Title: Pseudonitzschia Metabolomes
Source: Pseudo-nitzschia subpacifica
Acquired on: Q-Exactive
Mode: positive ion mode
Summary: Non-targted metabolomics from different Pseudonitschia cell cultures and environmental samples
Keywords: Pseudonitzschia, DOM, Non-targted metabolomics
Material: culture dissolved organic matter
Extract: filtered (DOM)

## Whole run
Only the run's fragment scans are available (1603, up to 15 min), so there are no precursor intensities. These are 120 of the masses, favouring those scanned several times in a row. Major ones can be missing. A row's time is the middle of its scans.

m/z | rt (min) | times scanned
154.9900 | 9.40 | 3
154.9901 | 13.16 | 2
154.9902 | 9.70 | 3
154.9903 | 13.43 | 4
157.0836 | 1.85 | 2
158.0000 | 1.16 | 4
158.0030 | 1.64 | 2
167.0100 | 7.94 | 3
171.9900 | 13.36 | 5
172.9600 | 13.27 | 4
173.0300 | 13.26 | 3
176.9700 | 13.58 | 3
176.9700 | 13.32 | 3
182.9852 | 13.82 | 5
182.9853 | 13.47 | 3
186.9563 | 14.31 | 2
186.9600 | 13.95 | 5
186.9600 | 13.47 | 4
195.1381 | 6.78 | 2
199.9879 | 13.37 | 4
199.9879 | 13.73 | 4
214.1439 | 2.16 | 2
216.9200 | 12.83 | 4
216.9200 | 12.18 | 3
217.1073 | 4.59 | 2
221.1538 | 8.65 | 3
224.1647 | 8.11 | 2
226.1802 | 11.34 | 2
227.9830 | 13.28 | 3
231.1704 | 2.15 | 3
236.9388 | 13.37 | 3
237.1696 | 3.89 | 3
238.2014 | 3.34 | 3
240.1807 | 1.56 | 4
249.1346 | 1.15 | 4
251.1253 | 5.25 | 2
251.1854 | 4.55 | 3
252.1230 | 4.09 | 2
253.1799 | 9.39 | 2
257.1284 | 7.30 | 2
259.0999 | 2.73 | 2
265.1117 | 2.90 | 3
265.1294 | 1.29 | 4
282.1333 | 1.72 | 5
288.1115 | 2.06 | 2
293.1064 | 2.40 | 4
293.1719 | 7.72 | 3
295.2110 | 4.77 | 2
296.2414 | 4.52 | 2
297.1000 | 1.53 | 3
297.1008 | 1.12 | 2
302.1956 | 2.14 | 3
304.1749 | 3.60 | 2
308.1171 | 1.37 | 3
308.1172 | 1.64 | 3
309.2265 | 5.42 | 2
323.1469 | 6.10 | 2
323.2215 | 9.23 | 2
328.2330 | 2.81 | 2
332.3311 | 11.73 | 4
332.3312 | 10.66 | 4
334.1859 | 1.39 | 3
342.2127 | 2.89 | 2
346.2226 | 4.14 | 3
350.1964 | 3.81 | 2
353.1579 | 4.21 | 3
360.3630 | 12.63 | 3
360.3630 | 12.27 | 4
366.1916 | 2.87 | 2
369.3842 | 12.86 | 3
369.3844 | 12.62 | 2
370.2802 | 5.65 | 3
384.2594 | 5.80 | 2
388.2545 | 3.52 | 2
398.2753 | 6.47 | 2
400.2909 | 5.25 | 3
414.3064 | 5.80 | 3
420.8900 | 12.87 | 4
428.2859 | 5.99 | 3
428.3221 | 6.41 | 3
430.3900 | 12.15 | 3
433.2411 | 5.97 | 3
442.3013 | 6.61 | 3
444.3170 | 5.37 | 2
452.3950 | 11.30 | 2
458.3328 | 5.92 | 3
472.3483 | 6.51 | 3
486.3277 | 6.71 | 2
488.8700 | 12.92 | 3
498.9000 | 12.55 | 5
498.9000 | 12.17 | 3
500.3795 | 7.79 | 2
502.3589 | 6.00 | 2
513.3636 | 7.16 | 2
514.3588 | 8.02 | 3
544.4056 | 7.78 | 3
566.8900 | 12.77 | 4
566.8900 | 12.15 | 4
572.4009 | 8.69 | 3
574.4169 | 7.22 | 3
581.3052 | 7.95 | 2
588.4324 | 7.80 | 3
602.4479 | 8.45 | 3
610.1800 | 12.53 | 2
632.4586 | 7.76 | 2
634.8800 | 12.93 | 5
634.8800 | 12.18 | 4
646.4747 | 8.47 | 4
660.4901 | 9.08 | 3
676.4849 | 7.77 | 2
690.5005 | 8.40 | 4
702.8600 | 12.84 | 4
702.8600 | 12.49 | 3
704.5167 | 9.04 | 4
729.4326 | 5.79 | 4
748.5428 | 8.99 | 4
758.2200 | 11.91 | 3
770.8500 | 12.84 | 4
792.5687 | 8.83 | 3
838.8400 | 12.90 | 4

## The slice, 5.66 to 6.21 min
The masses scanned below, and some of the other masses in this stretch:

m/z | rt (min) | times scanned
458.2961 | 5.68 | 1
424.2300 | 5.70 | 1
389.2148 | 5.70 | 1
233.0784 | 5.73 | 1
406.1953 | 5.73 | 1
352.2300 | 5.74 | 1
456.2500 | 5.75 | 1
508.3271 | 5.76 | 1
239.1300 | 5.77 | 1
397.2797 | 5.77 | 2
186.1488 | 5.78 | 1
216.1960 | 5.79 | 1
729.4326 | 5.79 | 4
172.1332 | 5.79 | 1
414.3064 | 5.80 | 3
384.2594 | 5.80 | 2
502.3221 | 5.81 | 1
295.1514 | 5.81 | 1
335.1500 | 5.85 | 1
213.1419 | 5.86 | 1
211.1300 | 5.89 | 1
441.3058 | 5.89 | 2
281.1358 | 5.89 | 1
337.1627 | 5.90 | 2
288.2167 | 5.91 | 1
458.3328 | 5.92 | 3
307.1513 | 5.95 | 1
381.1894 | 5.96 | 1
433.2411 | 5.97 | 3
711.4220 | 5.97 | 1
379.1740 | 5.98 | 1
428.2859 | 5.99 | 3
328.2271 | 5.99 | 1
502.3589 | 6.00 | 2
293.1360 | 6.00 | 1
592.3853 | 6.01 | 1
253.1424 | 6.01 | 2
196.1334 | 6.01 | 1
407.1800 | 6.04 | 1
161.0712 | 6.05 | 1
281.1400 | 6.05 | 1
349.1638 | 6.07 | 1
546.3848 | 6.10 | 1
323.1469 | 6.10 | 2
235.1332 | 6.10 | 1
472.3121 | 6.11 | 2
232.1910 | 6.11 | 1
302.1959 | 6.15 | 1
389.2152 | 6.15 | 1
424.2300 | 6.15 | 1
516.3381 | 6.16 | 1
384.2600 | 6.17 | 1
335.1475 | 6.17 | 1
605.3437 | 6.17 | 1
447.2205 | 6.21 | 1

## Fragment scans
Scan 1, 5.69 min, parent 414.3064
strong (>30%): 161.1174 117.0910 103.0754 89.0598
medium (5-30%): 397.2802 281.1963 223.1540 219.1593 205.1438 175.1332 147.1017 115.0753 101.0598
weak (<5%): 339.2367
C19H44NO8+; most likely C19H40O8 as [M+NH4]+. No structure assigned. (p = 0.93). Likely class: Organooxygen compounds.
Assigned peaks:
89.0598: C4H9O2+
101.0598: C5H9O2+
103.0754: C5H11O2+
115.0753: C6H11O2+
117.0910: C6H13O2+
147.1017: C7H15O3+
161.1174: C8H17O3+
175.1332: C9H19O3+
205.1438: C10H21O4+
219.1593: C11H23O4+
223.1540: C10H23O5+
281.1963: C13H29O6+
339.2367: C16H35O7+ (loss of C3H9NO)
397.2802: C19H41O8+ (loss of NH3)

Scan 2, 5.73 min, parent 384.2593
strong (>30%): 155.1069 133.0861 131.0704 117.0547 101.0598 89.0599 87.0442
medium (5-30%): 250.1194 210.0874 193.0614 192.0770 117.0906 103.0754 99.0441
C17H38NO8+; most likely C17H34O8 as [M+NH4]+. No structure assigned. (p = 0.93).
Assigned peaks:
87.0442: C4H7O2+
89.0599: C4H9O2+
99.0441: C5H7O2+
101.0598: C5H9O2+
103.0754: C5H11O2+
117.0547: C5H9O3+
117.0906: C6H13O2+
131.0704: C6H11O3+
133.0861: C6H13O3+
155.1069: C9H15O2+
Structure candidates for C17H34O8 [M+NH4]+, most likely first:
14% CCCCOC(=O)CCOCCOCCOCCOCCOCCO
86% not listed

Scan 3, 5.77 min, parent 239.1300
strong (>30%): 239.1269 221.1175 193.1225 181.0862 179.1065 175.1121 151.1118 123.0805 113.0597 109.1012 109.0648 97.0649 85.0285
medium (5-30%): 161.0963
The ion is C13H19O4+. (p = 0.91).
Assigned peaks:
85.0285: C4H5O2+
97.0649: C6H9O+
109.0648: C7H9O+
109.1012: C8H13+
113.0597: C6H9O2+
123.0805: C8H11O+
151.1118: C10H15O+ (loss of C3H4O3)
161.0963: C11H13O+ (loss of C2H6O3)
175.1121: C12H15O+ (loss of CH2O2 + H2O)
179.1065: C11H15O2+ (loss of C2H4O2)
181.0862: C10H13O3+ (loss of C3H6O)
193.1225: C12H17O2+ (loss of CH2O2)
221.1175: C13H17O3+ (loss of H2O)
239.1269: C13H19O4+ (precursor)

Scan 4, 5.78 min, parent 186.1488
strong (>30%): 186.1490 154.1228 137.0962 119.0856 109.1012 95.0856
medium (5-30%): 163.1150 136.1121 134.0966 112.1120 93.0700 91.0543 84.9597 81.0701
The ion is C10H20NO2+. (p = 1.00).
Assigned peaks:
81.0701: C6H9+
91.0543: C7H7+
93.0700: C7H9+
95.0856: C7H11+ (loss of C3H9NO2)
109.1012: C8H13+ (loss of C2H7NO2)
112.1120: C7H14N+ (loss of C3H6O2)
119.0856: C9H11+
134.0966: C9H12N+
136.1121: C9H14N+
137.0962: C9H13O+
154.1228: C9H16NO+ (loss of CH4O)
186.1490: C10H20NO2+ (precursor)

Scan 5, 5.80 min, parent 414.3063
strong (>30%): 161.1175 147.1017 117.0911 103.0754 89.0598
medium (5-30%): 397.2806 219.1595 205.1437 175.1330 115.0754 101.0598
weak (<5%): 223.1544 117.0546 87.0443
C19H44NO8+; most likely C19H40O8 as [M+NH4]+. No structure assigned. (p = 0.93). Likely class: Organooxygen compounds.
Assigned peaks:
87.0443: C4H7O2+
89.0598: C4H9O2+
101.0598: C5H9O2+
103.0754: C5H11O2+
115.0754: C6H11O2+
117.0546: C5H9O3+
117.0911: C6H13O2+
147.1017: C7H15O3+
161.1175: C8H17O3+
175.1330: C9H19O3+
205.1437: C10H21O4+
219.1595: C11H23O4+
223.1544: C10H23O5+
397.2806: C19H41O8+ (loss of NH3)

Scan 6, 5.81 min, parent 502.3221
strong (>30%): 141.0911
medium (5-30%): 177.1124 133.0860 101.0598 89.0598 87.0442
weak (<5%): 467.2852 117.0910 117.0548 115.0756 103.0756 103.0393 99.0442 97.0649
C22H48NO11+; most likely C22H44O11 as [M+NH4]+. No structure assigned. (p = 0.98).
Assigned peaks:
87.0442: C4H7O2+
89.0598: C4H9O2+
99.0442: C5H7O2+
101.0598: C5H9O2+
115.0756: C6H11O2+
133.0860: C6H13O3+
141.0911: C8H13O2+
177.1124: C8H17O4+

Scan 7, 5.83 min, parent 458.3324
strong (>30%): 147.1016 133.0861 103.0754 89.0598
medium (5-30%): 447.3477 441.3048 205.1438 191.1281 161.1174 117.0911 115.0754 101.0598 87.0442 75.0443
C21H48NO9+; most likely C21H44O9 as [M+NH4]+. No structure assigned. (p = 0.92). Likely class: Organooxygen compounds.
Assigned peaks:
75.0443: C3H7O2+
87.0442: C4H7O2+
89.0598: C4H9O2+
101.0598: C5H9O2+
103.0754: C5H11O2+
115.0754: C6H11O2+
117.0911: C6H13O2+
133.0861: C6H13O3+
147.1016: C7H15O3+
161.1174: C8H17O3+
191.1281: C9H19O4+
205.1438: C10H21O4+
441.3048: C21H45O9+ (loss of NH3)

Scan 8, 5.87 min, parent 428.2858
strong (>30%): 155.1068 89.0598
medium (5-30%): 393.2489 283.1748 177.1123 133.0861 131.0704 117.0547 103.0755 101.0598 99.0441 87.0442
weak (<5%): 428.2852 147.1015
C19H42NO9+; most likely C19H38O9 as [M+NH4]+. No structure assigned. (p = 0.94).
Assigned peaks:
87.0442: C4H7O2+
89.0598: C4H9O2+
99.0441: C5H7O2+
101.0598: C5H9O2+
103.0755: C5H11O2+
117.0547: C5H9O3+
131.0704: C6H11O3+
133.0861: C6H13O3+
155.1068: C9H15O2+
177.1123: C8H17O4+
283.1748: C12H27O7+
393.2489: C19H37O8+ (loss of H2O + NH3)
428.2852: C19H42NO9+ (precursor)

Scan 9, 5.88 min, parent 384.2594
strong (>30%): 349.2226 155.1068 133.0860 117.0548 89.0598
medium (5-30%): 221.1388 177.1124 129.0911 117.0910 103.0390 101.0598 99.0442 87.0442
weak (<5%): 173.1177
C17H38NO8+; most likely C17H34O8 as [M+NH4]+. No structure assigned. (p = 0.99).
Assigned peaks:
87.0442: C4H7O2+
89.0598: C4H9O2+
99.0442: C5H7O2+
101.0598: C5H9O2+
103.0390: C4H7O3+
117.0548: C5H9O3+
117.0910: C6H13O2+
129.0911: C7H13O2+
133.0860: C6H13O3+
155.1068: C9H15O2+
173.1177: C9H17O3+
177.1124: C8H17O4+
221.1388: C10H21O5+
349.2226: C17H33O7+ (loss of H2O + NH3)

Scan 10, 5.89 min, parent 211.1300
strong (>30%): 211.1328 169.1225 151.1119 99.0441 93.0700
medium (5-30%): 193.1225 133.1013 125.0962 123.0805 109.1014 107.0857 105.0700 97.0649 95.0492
The ion is C12H19O3+. (p = 0.92).
Assigned peaks:
93.0700: C7H9+
95.0492: C6H7O+
97.0649: C6H9O+
99.0441: C5H7O2+
105.0700: C8H9+
107.0857: C8H11+
109.1014: C8H13+
123.0805: C8H11O+ (loss of C4H8O2)
125.0962: C8H13O+ (loss of C4H6O2)
133.1013: C10H13+ (loss of C2H6O3)
151.1119: C10H15O+ (loss of C2H4O2)
169.1225: C10H17O2+ (loss of C2H2O)
193.1225: C12H17O2+ (loss of H2O)
211.1328: C12H19O3+ (precursor)

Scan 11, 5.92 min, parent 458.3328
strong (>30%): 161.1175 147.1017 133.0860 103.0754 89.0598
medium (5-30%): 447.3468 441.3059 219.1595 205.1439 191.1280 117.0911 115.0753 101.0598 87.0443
C21H48NO9+; most likely C21H44O9 as [M+NH4]+. No structure assigned. (p = 0.92).
Assigned peaks:
87.0443: C4H7O2+
89.0598: C4H9O2+
101.0598: C5H9O2+
103.0754: C5H11O2+
115.0753: C6H11O2+
117.0911: C6H13O2+
133.0860: C6H13O3+
147.1017: C7H15O3+
161.1175: C8H17O3+
191.1280: C9H19O4+
205.1439: C10H21O4+
219.1595: C11H23O4+
441.3059: C21H45O9+ (loss of NH3)

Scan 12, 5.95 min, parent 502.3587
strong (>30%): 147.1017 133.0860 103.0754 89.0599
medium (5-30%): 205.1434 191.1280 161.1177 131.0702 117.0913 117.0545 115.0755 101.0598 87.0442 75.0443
C23H52NO10+; most likely C23H48O10 as [M+NH4]+. No structure assigned. (p = 0.98). Likely class: Organooxygen compounds.
Assigned peaks:
75.0443: C3H7O2+
87.0442: C4H7O2+
89.0599: C4H9O2+
101.0598: C5H9O2+
103.0754: C5H11O2+
115.0755: C6H11O2+
117.0545: C5H9O3+
117.0913: C6H13O2+
131.0702: C6H11O3+
133.0860: C6H13O3+
147.1017: C7H15O3+
161.1177: C8H17O3+
191.1280: C9H19O4+
205.1434: C10H21O4+

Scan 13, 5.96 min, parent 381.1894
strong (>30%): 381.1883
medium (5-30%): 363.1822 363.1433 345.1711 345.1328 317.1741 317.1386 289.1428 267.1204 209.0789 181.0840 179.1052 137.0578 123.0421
Losses from the precursor: CH2O2 + H2O to 317.1741. Tentative formulas, best first: C18H30NaO7+, score 0.35.

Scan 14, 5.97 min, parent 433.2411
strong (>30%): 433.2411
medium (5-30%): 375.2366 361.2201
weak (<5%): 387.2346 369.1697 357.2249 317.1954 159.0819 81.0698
Elutes with scan 8, and the two masses fit one molecule, C19H38O9, as [M+NH4]+ there and [M+Na]+ here. So this ion is probably C19H38NaO9+.
Assigned peaks:
317.1954: C16H29O6+
357.2249: C17H34NaO6+ (loss of C2H4O3)
361.2201: C16H34NaO7+ (loss of C3H4O2)
433.2411: C19H38NaO9+ (precursor)
Structure candidates for C19H38O9 [M+Na]+, most likely first:
36% CCCCOCCOCCOCCOCCOCCOCCOCCC(=O)O
9% CCC(C)COCCOCCOCCOCCOCCOCCOCC(=O)O
55% not listed

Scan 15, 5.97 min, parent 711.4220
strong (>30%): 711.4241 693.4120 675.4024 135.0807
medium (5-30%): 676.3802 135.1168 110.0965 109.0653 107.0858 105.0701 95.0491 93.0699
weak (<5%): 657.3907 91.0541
Best ion formula, uncertain: C40H59N2O9+. Another ion of the same compound would help confirm this. (p = 0.66).
Assigned peaks:
91.0541: C7H7+
93.0699: C7H9+
95.0491: C6H7O+
105.0701: C8H9+
107.0858: C8H11+
109.0653: C7H9O+
110.0965: C7H12N+
135.0807: C9H11O+
135.1168: C10H15+
657.3907: C40H53N2O6+ (loss of 3 H2O)
675.4024: C40H55N2O7+ (loss of 2 H2O)
693.4120: C40H57N2O8+ (loss of H2O)
711.4241: C40H59N2O9+ (precursor)

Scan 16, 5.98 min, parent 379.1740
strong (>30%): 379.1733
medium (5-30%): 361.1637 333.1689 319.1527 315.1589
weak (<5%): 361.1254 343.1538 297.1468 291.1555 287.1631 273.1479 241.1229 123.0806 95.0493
Losses from the precursor: H2O to 361.1637, CH2O2 to 333.1689, C2H4O2 to 319.1527, CH2O2 + H2O to 315.1589. Low-mass fragments fit 123.0806 C8H11O+, 95.0493 C6H7O+.

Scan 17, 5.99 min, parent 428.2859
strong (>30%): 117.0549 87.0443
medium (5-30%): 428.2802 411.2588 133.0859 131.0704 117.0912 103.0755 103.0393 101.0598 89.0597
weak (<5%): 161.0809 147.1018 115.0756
C19H42NO9+; most likely C19H38O9 as [M+NH4]+. No structure assigned. (p = 0.96). Likely class: Carboxylic acids and derivatives.
Assigned peaks:
87.0443: C4H7O2+
89.0597: C4H9O2+
101.0598: C5H9O2+
103.0393: C4H7O3+
103.0755: C5H11O2+
117.0549: C5H9O3+
117.0912: C6H13O2+
131.0704: C6H11O3+
133.0859: C6H13O3+
411.2588: C19H39O9+ (loss of NH3)

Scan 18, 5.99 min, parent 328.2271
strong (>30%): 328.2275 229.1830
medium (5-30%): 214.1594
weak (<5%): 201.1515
Best ion formula, uncertain: C21H30NO2+. (p = 0.80).
Assigned peaks:
214.1594: C15H20N+
229.1830: C16H23N+•
328.2275: C21H30NO2+ (precursor)

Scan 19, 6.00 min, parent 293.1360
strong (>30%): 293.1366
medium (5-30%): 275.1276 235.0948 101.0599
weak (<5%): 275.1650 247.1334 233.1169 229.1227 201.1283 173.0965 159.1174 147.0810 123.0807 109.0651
Best ion formula, uncertain: C14H22NaO5+. (p = 0.69).
Assigned peaks:
101.0599: C5H9O2+
109.0651: C7H9O+
123.0807: C8H11O+
147.0810: C10H11O+
159.1174: C12H15+
173.0965: C12H13O+
201.1283: C14H17O+
233.1169: C14H17O3+
235.0948: C11H16NaO4+ (loss of C3H6O)
293.1366: C14H22NaO5+ (precursor)

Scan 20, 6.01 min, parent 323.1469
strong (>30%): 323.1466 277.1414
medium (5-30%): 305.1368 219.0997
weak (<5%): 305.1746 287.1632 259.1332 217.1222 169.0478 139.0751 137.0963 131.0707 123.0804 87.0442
Best ion formula, uncertain: C15H24NaO6+. A better scan would help confirm this. (p = 0.80).
Assigned peaks:
87.0442: C4H7O2+
123.0804: C8H11O+
131.0707: C6H11O3+
137.0963: C9H13O+
139.0751: C8H11O2+
169.0478: C6H10NaO4+
217.1222: C14H17O2+
219.0997: C11H16NaO3+
277.1414: C14H22NaO4+ (loss of CH2O2)
305.1368: C15H22NaO5+ (loss of H2O)
323.1466: C15H24NaO6+ (precursor)

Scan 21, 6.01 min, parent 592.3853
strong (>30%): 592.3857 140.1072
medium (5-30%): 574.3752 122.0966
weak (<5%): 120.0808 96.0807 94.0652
The ion is C33H54NO8+. (p = 0.91).
Assigned peaks:
122.0966: C8H12N+
140.1072: C8H14NO+
574.3752: C33H52NO7+ (loss of H2O)
592.3857: C33H54NO8+ (precursor)

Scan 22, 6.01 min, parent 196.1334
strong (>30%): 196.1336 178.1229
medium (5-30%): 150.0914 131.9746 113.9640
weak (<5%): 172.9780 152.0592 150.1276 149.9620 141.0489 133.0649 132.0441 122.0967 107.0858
The ion is C11H18NO2+. (p = 1.00).
Assigned peaks:
150.0914: C9H12NO+ (loss of C2H6O)
178.1229: C11H16NO+ (loss of H2O)
196.1336: C11H18NO2+ (precursor)

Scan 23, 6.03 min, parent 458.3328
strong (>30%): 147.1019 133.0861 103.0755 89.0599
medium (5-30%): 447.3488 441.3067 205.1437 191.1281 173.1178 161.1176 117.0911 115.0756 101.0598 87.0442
C21H48NO9+; most likely C21H44O9 as [M+NH4]+. No structure assigned. (p = 0.91).
Assigned peaks:
87.0442: C4H7O2+
89.0599: C4H9O2+
101.0598: C5H9O2+
103.0755: C5H11O2+
115.0756: C6H11O2+
117.0911: C6H13O2+
133.0861: C6H13O3+
147.1019: C7H15O3+
161.1176: C8H17O3+
173.1178: C9H17O3+
191.1281: C9H19O4+
205.1437: C10H21O4+
441.3067: C21H45O9+ (loss of NH3)

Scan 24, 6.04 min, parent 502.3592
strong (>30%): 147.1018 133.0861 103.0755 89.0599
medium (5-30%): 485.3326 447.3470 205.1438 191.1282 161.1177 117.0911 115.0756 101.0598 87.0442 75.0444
C23H52NO10+; most likely C23H48O10 as [M+NH4]+. No structure assigned. (p = 0.98). Likely class: Organooxygen compounds.
Assigned peaks:
75.0444: C3H7O2+
87.0442: C4H7O2+
89.0599: C4H9O2+
101.0598: C5H9O2+
103.0755: C5H11O2+
115.0756: C6H11O2+
117.0911: C6H13O2+
133.0861: C6H13O3+
147.1018: C7H15O3+
161.1177: C8H17O3+
191.1282: C9H19O4+
205.1438: C10H21O4+
485.3326: C23H49O10+ (loss of NH3)

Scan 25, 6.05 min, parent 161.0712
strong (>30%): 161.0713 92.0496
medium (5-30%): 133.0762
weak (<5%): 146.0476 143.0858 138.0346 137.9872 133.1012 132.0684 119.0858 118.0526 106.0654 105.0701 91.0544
C9H9N2O+; most likely C9H8N2O as [M+H]+. No structure assigned. (p = 0.95).
Assigned peaks:
92.0496: C6H6N+ (loss of C3H3NO)
105.0701: C8H9+ (loss of CN2O)
106.0654: C7H8N+ (loss of C2HNO)
132.0684: C8H8N2+•
133.0762: C8H9N2+ (loss of CO)
161.0713: C9H9N2O+ (precursor)

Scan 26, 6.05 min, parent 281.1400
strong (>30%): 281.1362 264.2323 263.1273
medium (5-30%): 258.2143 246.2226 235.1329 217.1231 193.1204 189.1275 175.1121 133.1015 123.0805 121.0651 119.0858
Losses from the precursor: CH2O2 + H2O to 217.1231. Low-mass fragments fit 133.1015 C10H13+, 123.0805 C8H11O+, 121.0651 C8H9O+, 119.0858 C9H11+.

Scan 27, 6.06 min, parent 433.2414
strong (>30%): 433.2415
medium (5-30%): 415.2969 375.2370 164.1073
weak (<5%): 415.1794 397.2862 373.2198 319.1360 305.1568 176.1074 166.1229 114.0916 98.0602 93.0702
Elutes with scan 8, and together they fit one molecule, C19H38O9, as [M+NH4]+ there and [M+Na]+ here. So this ion is probably C19H38NaO9+.

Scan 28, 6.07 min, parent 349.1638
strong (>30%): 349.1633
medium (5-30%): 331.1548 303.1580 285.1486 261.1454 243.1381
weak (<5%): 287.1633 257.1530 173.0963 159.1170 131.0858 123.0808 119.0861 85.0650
C19H25O6+; most likely C19H24O6 as [M+H]+. No structure assigned. (p = 0.79).
Assigned peaks:
85.0650: C5H9O+
119.0861: C9H11+
123.0808: C8H11O+
131.0858: C10H11+
159.1170: C12H15+
173.0963: C12H13O+
243.1381: C16H19O2+
257.1530: C17H21O2+ (loss of C2H4O4)
285.1486: C18H21O3+ (loss of CH2O2 + H2O)
287.1633: C18H23O3+ (loss of CH2O3)
331.1548: C19H23O5+ (loss of H2O)
349.1633: C19H25O6+ (precursor)
Structure candidates for C19H24O6 [M+H]+, most likely first:
21% Eurycomalactone, CC1=CC(=O)C(O)C2(C)C1CC(=O)C1(C)C3C(=O)OC(C3C)C(O)C12
79% not listed

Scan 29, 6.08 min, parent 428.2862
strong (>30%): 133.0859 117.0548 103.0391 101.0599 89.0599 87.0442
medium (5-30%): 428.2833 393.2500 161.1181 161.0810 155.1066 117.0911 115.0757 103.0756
C19H42NO9+; most likely C19H38O9 as [M+NH4]+. No structure assigned. (p = 0.93).
Assigned peaks:
87.0442: C4H7O2+
89.0599: C4H9O2+
101.0599: C5H9O2+
103.0391: C4H7O3+
103.0756: C5H11O2+
115.0757: C6H11O2+
117.0548: C5H9O3+
117.0911: C6H13O2+
133.0859: C6H13O3+
155.1066: C9H15O2+
161.0810: C7H13O4+
161.1181: C8H17O3+
393.2500: C19H37O8+ (loss of H2O + NH3)
428.2833: C19H42NO9+ (precursor)

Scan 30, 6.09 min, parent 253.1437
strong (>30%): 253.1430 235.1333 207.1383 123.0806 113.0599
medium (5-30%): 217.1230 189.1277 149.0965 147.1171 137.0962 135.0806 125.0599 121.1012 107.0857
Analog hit: artemisinin | CC1CCC2C(C)C(=O)OC3OC4(C)CCC1C32OO4 | [M+H-H2O]+ | delta -12.0000 | -C. 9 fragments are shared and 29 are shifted. Ion formula C14H21O4+. Treat the relationship as a lead only.
Assigned peaks:
107.0857: C8H11+
113.0599: C6H9O2+
121.1012: C9H13+
123.0806: C8H11O+
125.0599: C7H9O2+
135.0806: C9H11O+
137.0962: C9H13O+
147.1171: C11H15+
149.0965: C10H13O+
189.1277: C13H17O+ (loss of CH2O2 + H2O)
207.1383: C13H19O2+ (loss of CH2O2)
217.1230: C14H17O2+ (loss of 2 H2O)
235.1333: C14H19O3+ (loss of H2O)
253.1430: C14H21O4+ (precursor)

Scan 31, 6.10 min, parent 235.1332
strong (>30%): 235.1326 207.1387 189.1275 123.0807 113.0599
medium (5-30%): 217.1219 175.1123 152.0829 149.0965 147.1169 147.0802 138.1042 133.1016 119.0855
The ion is C14H19O3+. (p = 1.00).
Assigned peaks:
113.0599: C6H9O2+
119.0855: C9H11+
123.0807: C8H11O+
133.1016: C10H13+
147.0802: C10H11O+ (loss of C4H8O2)
147.1169: C11H15+ (loss of C3H4O3)
149.0965: C10H13O+ (loss of C4H6O2)
152.0829: C9H12O2+•
175.1123: C12H15O+ (loss of C2H4O2)
189.1275: C13H17O+ (loss of CH2O2)
207.1387: C13H19O2+ (loss of CO)
217.1219: C14H17O2+ (loss of H2O)
235.1326: C14H19O3+ (precursor)

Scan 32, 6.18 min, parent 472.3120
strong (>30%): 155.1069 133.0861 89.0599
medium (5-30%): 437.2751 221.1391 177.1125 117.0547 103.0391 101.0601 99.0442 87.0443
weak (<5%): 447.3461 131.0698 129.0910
C21H46NO10+; most likely C21H42O10 as [M+NH4]+. No structure assigned. (p = 0.87).
Assigned peaks:
87.0443: C4H7O2+
89.0599: C4H9O2+
99.0442: C5H7O2+
101.0601: C5H9O2+
103.0391: C4H7O3+
117.0547: C5H9O3+
133.0861: C6H13O3+
155.1069: C9H15O2+
177.1125: C8H17O4+
221.1391: C10H21O5+
437.2751: C21H41O9+ (loss of H2O + NH3)

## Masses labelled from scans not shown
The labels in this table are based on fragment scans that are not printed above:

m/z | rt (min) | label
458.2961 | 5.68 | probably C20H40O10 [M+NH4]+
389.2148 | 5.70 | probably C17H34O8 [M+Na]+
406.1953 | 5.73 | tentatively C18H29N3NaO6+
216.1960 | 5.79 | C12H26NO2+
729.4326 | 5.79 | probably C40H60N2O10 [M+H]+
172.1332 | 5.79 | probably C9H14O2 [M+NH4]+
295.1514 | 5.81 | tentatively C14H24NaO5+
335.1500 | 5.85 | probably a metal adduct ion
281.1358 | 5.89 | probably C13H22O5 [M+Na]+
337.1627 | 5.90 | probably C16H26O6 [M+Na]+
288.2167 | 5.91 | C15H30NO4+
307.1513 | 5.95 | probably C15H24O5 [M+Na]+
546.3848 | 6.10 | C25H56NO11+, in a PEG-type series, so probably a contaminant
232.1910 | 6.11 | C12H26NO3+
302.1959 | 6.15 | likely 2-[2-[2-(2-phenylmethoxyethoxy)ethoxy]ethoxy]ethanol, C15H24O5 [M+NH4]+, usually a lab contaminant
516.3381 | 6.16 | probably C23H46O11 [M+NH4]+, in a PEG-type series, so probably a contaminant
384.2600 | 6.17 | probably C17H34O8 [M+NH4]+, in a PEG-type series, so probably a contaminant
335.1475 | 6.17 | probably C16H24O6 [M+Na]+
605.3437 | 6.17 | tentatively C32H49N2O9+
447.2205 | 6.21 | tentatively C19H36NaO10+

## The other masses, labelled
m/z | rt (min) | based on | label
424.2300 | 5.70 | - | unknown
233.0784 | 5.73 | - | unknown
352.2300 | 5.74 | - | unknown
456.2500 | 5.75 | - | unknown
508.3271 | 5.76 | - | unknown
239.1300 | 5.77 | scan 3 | C13H19O4+
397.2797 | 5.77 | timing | probably [M+H]+ of the molecule that gives 414.3064 (C19H40O8), in a PEG-type series, so probably a contaminant
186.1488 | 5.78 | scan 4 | C10H20NO2+
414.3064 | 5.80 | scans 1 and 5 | probably C19H40O8 [M+NH4]+, in a PEG-type series, so probably a contaminant
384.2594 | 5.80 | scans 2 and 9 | probably C17H34O8 [M+NH4]+, in a PEG-type series, so probably a contaminant
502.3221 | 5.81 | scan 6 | probably C22H44O11 [M+NH4]+
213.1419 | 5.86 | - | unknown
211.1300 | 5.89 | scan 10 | C12H19O3+
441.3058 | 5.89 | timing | probably [M+H]+ of the molecule that gives 458.3328 (C21H44O9), in a PEG-type series, so probably a contaminant
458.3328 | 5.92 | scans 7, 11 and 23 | probably C21H44O9 [M+NH4]+, in a PEG-type series, so probably a contaminant
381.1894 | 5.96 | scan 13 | unknown
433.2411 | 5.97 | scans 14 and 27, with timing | probably [M+Na]+ of the molecule that gives 428.2859 (C19H38O9), in a PEG-type series, so probably a contaminant
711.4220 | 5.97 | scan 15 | tentatively C40H59N2O9+
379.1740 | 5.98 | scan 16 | unknown
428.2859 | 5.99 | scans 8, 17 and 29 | probably C19H38O9 [M+NH4]+, in a PEG-type series, so probably a contaminant
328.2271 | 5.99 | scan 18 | tentatively C21H30NO2+
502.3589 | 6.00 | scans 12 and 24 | probably C23H48O10 [M+NH4]+, in a PEG-type series, so probably a contaminant
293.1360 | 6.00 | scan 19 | tentatively C14H22NaO5+
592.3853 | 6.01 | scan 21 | C33H54NO8+
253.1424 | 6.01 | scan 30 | C14H21O4+
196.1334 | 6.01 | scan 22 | C11H18NO2+
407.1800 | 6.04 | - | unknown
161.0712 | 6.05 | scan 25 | probably C9H8N2O [M+H]+
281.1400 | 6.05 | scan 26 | unknown
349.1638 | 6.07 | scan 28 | probably C19H24O6 [M+H]+
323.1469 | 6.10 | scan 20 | tentatively C15H24NaO6+
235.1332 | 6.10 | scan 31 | C14H19O3+
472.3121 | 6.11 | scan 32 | probably C21H42O10 [M+NH4]+, in a PEG-type series, so probably a contaminant
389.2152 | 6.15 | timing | probably [M+Na]+ of the molecule that gives 384.2600 (C17H34O8), in a PEG-type series, so probably a contaminant
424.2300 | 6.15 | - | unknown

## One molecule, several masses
- At 5.80 min, 2 masses probably come from one molecule, C19H40O8, in a PEG-type series, so probably a contaminant: 414.3064 [M+NH4]+ and 397.2797 [M+H]+.
- At 5.92 min, 2 masses probably come from one molecule, C21H44O9, in a PEG-type series, so probably a contaminant: 458.3328 [M+NH4]+ and 441.3058 [M+H]+.
- At 5.99 min, 2 masses probably come from one molecule, C19H38O9, in a PEG-type series, so probably a contaminant: 428.2859 [M+NH4]+ and 433.2411 [M+Na]+.
- At 6.17 min, 2 masses probably come from one molecule, C17H34O8, in a PEG-type series, so probably a contaminant: 384.2600 [M+NH4]+ and 389.2152 [M+Na]+.